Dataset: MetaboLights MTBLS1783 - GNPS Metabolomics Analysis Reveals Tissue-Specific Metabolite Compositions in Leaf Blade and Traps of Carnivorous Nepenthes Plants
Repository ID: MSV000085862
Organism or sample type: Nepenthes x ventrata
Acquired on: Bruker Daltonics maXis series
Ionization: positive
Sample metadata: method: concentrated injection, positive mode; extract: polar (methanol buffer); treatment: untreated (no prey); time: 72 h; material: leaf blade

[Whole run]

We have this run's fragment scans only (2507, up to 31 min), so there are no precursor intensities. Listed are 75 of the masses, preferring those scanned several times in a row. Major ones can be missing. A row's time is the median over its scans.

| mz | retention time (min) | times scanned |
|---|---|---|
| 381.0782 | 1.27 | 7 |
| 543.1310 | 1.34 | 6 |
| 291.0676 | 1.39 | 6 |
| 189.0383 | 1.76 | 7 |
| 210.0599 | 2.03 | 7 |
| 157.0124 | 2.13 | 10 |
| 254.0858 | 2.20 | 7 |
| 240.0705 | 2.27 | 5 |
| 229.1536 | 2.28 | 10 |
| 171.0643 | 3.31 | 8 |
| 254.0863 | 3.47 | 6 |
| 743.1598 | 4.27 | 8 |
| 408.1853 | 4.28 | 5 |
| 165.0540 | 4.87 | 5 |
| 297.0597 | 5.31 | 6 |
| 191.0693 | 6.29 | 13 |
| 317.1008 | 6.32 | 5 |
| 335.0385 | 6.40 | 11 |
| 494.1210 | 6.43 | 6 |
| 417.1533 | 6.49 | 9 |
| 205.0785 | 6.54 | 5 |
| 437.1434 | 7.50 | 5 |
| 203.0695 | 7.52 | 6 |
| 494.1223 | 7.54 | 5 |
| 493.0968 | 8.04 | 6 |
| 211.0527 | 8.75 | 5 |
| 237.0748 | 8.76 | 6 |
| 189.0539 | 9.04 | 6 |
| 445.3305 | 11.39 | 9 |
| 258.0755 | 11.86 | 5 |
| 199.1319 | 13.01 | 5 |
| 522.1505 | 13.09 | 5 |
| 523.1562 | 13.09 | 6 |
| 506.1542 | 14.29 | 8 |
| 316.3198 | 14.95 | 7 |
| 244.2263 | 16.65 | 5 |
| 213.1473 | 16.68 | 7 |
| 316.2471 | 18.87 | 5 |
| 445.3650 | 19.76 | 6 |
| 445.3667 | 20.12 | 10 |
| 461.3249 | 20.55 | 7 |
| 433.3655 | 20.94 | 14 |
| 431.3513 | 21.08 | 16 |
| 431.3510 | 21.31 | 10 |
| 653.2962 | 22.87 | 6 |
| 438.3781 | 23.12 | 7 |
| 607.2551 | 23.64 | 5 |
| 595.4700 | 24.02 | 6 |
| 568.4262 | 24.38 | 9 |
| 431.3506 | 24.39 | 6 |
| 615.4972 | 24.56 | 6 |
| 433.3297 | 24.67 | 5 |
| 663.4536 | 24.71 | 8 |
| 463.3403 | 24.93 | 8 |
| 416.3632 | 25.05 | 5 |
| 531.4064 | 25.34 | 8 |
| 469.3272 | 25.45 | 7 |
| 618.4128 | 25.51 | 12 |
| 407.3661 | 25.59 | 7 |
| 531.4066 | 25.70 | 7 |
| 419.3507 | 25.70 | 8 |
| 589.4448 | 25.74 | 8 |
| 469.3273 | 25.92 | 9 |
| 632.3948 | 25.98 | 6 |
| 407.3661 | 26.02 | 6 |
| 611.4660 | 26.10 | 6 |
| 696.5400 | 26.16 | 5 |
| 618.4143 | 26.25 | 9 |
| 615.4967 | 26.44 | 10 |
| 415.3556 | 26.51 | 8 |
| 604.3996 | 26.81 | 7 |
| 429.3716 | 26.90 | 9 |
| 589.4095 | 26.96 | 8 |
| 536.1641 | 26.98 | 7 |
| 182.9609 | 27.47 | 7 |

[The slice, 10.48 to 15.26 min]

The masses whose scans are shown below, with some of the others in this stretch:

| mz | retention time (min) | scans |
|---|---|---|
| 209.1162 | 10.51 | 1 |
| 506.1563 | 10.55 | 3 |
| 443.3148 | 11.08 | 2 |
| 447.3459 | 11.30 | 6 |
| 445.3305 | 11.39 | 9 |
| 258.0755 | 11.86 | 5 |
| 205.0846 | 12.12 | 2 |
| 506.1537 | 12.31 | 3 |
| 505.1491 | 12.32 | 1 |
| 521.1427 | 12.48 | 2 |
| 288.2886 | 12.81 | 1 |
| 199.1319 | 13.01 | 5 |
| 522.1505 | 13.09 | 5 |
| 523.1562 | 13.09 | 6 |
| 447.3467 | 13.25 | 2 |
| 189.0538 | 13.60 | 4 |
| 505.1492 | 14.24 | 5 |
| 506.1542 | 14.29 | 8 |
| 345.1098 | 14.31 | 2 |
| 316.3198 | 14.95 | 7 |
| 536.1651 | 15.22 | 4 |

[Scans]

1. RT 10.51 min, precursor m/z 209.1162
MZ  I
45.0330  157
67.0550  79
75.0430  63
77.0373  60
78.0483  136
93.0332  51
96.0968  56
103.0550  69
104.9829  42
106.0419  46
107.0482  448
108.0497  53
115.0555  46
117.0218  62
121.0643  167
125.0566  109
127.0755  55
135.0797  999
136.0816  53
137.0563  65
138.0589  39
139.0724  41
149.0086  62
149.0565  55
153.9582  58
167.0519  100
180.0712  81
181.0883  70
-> C12H17O3+; most likely C12H16O3 as [M+H]+. No structure assigned.
Peak assignments:
135.0797 C9H11O+ loss of C3H6O2
127.0755 C7H11O2+ loss of C5H6O
121.0643 C8H9O+ loss of C4H8O2
107.0482 C7H7O+
93.0332 C6H5O+
75.0430 C3H7O2+
67.0550 C5H7+
45.0330 C2H5O+

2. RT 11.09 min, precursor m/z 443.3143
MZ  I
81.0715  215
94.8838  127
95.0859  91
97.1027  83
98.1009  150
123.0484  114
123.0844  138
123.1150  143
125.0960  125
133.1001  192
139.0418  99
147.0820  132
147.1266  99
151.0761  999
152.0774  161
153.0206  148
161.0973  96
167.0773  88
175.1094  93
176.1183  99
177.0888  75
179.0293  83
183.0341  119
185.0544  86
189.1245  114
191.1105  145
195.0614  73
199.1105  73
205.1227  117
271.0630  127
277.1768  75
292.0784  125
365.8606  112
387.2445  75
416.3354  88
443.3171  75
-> Best ion formula, uncertain: C28H43O4+. Some main peaks are unassigned, so the spectrum may be mixed.

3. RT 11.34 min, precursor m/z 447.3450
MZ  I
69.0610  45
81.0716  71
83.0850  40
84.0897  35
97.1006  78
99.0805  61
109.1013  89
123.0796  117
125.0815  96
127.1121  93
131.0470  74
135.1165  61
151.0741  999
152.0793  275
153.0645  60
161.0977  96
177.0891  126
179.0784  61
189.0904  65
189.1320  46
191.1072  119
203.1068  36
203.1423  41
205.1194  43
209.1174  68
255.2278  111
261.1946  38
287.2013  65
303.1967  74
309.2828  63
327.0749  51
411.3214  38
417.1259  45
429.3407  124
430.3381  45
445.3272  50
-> Best ion formula, uncertain: C28H47O4+.
Peak assignments:
287.2013 C19H27O2+
209.1174 C12H17O3+
203.1423 C14H19O+
191.1072 C12H15O2+
189.0904 C12H13O2+
151.0741 C9H11O2+
135.1165 C10H15+
127.1121 C8H15O+
123.0796 C8H11O+
109.1013 C8H13+
99.0805 C6H11O+
97.1006 C7H13+
Chance of each structure for C28H46O4 [M+H]+:
13'-Carboxy-gamma-tocopherol, Cc1c(O)cc2c(c1C)OC(C)(CCCC(C)CCCC(C)CCCC(C)C(=O)O)CC2 (20%)
COc1cc(C)c2c(c1)CCC(C)(CCCC(C)CCCC(C)CCCC(C)C(=O)O)O2 (4%)
other (76%)

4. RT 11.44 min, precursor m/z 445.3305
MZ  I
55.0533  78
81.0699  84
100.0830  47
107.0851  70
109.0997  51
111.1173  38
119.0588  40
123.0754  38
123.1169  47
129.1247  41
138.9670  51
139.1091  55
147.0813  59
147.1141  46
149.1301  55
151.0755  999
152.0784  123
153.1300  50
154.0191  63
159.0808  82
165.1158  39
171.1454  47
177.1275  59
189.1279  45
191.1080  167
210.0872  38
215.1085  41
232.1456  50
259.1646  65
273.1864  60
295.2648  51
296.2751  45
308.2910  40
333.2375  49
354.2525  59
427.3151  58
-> Best ion formula, uncertain: C28H45O4+. Likely class: Prenol lipids.
Peak assignments:
189.1279 C13H17O+
177.1275 C12H17O+
159.0808 C11H11O+
151.0755 C9H11O2+
123.1169 C9H15+
107.0851 C8H11+
81.0699 C6H9+
55.0533 C4H7+

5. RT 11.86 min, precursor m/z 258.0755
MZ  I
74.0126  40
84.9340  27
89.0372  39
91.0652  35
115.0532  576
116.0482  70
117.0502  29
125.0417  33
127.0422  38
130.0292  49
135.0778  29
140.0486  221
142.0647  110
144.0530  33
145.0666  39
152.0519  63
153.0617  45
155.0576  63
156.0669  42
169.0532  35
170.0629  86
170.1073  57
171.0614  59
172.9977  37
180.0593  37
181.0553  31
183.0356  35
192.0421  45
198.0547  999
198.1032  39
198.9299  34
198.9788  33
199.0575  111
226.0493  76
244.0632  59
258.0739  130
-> C14H12NO4+; most likely C14H11NO4 as [M+H]+. No structure assigned.
Peak assignments:
258.0739 C14H12NO4+ (precursor)
226.0493 C13H8NO3+ loss of CH4O
198.0547 C12H8NO2+ loss of C2H4O2
142.0647 C10H8N+
140.0486 C10H6N+
115.0532 C9H7+

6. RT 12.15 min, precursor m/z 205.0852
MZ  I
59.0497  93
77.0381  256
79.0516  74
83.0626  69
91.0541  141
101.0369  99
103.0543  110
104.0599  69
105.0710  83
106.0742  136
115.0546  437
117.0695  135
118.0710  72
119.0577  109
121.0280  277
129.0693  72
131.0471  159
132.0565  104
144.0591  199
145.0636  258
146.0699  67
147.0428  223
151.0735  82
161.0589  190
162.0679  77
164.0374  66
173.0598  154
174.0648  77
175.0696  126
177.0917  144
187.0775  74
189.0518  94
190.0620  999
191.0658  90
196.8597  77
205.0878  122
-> Ion formula C12H13O3+; adduct and structure open.
Peak assignments:
205.0878 C12H13O3+ (precursor)
190.0620 C11H10O3+•
173.0598 C11H9O2+ loss of CH4O
161.0589 C10H9O2+ loss of C2H4O
147.0428 C9H7O2+ loss of C3H6O
145.0636 C10H9O+ loss of C2H4O2
132.0565 C9H8O+•
129.0693 C10H9+ loss of C2H4O3
121.0280 C7H5O2+ loss of C5H8O
117.0695 C9H9+ loss of C3H4O3
115.0546 C9H7+ loss of C3H6O3
103.0543 C8H7+
91.0541 C7H7+
77.0381 C6H5+
59.0497 C3H7O+

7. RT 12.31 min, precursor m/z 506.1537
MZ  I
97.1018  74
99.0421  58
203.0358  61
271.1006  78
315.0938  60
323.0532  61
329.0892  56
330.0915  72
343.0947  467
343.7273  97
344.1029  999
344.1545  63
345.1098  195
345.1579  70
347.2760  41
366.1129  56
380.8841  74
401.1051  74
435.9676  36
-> Neutral losses: C6H10O5 to 344.1029. Small ions: 97.1018 C7H13+.

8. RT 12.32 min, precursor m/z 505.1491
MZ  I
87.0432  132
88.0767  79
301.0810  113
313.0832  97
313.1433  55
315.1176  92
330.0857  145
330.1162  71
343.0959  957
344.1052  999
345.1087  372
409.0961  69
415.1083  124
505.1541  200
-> Neutral losses: C6H10O5 to 343.0959. Small ions: 87.0432 C4H7O2+.

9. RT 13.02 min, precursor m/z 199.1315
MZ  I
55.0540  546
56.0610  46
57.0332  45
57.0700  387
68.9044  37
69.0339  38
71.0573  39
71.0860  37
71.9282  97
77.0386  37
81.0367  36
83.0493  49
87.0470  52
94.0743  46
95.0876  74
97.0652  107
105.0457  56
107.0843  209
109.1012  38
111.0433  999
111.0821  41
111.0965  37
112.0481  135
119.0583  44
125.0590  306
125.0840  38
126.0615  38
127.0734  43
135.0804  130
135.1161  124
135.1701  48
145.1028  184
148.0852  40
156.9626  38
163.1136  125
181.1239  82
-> Ion formula C11H19O3+; adduct and structure open.
Peak assignments:
135.1161 C10H15+ loss of CH2O2 + H2O
135.0804 C9H11O+
125.0590 C7H9O2+ loss of C4H10O
111.0433 C6H7O2+ loss of C5H12O
107.0843 C8H11+ loss of C3H8O3
97.0652 C6H9O+
83.0493 C5H7O+
57.0700 C4H9+
57.0332 C3H5O+
55.0540 C4H7+

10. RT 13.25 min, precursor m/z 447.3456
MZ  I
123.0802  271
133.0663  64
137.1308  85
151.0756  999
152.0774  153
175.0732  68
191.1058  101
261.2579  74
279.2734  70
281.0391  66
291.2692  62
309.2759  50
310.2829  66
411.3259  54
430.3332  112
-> Ion formula C28H47O4+; adduct and structure open.
Peak assignments:
411.3259 C28H43O2+ loss of 2 H2O
291.2692 C20H35O+
261.2579 C19H33+
191.1058 C12H15O2+
151.0756 C9H11O2+
123.0802 C8H11O+
Chance of each structure for C28H46O4 [M+H]+:
13'-Carboxy-gamma-tocopherol, Cc1c(O)cc2c(c1C)OC(C)(CCCC(C)CCCC(C)CCCC(C)C(=O)O)CC2 (24%)
COc1cc(C)c2c(c1)CCC(C)(CCCC(C)CCCC(C)CCCC(C)C(=O)O)O2 (4%)
other (72%)

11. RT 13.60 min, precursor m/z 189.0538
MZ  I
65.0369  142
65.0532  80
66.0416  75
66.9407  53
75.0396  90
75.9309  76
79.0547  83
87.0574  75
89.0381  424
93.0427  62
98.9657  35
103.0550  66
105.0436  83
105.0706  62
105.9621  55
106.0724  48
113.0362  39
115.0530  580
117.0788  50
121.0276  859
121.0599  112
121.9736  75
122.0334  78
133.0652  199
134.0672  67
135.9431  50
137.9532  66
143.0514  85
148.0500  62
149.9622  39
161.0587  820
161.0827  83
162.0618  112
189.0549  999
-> [M+H]+ of C11H8O3; a weak lead is Plumbagin, CC1=CC(=O)c2c(O)cccc2C1=O or something close to it. A better scan would help confirm this.
Peak assignments:
189.0549 C11H9O3+ (precursor)
161.0587 C10H9O2+ loss of CO
133.0652 C9H9O+ loss of C2O2
121.0276 C7H5O2+ loss of C4H4O
115.0530 C9H7+ loss of C2H2O3
105.0706 C8H9+ loss of C3O3
103.0550 C8H7+ loss of C3H2O3
89.0381 C7H5+
Chance of each structure for C11H8O3 [M+H]+:
Plumbagin, CC1=CC(=O)c2c(O)cccc2C1=O (30%)
Isoplumbagin, CC1=CC(=O)c2cccc(O)c2C1=O (6%)
other (64%)

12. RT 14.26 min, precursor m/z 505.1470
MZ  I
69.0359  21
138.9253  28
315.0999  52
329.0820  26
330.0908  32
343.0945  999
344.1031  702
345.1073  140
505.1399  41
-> Formula candidates: C20H29N2O11S+ 0.10. Neutral losses: C6H10O5 to 343.0945.

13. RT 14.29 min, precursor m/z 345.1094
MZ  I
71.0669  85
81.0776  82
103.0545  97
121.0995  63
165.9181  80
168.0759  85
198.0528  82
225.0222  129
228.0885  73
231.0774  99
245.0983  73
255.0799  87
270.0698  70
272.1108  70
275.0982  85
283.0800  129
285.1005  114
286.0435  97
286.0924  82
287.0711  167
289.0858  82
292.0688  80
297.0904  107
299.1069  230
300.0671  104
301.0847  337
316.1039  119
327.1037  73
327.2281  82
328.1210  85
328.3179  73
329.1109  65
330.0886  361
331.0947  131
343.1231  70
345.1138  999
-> Ion formula C22H17O4+; adduct and structure open. A better scan would help confirm this.

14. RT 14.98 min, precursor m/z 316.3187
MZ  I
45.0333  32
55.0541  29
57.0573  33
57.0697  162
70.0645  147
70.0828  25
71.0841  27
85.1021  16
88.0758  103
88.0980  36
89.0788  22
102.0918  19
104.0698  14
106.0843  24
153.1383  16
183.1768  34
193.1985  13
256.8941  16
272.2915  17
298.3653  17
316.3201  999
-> Ion formula C19H42NO2+; adduct and structure open.
Peak assignments:
316.3201 C19H42NO2+ (precursor)
57.0697 C4H9+
55.0541 C4H7+
45.0333 C2H5O+

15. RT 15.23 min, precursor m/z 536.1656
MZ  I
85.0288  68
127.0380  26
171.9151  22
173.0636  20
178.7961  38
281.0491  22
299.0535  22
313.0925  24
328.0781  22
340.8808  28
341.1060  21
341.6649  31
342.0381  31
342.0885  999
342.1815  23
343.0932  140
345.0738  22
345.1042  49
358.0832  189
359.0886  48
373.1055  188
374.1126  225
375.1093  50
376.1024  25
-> Neutral losses: C6H10O5 to 374.1126. Small ions: 85.0288 C4H5O2+.

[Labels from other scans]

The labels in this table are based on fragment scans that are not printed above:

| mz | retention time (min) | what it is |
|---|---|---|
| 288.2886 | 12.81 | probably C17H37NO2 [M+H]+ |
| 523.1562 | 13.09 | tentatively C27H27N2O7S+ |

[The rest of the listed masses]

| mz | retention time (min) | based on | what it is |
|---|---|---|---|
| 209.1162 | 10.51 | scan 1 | probably C12H16O3 [M+H]+ |
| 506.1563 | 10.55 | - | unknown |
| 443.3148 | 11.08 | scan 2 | tentatively C28H43O4+ (the spectrum may be mixed) |
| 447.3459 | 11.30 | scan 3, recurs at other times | tentatively C28H47O4+ (perhaps background, or a peak's tail) |
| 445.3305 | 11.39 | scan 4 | tentatively C28H45O4+ |
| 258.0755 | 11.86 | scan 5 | probably C14H11NO4 [M+H]+ |
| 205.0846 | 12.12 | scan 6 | C12H13O3+ |
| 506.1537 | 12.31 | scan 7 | unknown |
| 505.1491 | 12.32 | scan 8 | unknown |
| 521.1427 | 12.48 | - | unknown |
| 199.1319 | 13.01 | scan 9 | C11H19O3+ |
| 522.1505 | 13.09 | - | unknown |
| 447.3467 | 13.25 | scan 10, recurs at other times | C28H47O4+ (perhaps background, or a peak's tail) |
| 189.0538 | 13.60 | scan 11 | tentatively Plumbagin or an isomer, C11H8O3 [M+H]+ |
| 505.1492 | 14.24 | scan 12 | unknown |
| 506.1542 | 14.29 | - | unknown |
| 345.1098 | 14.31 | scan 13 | probably C22H17O4+ |
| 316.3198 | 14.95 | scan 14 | C19H42NO2+ |
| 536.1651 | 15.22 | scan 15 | unknown |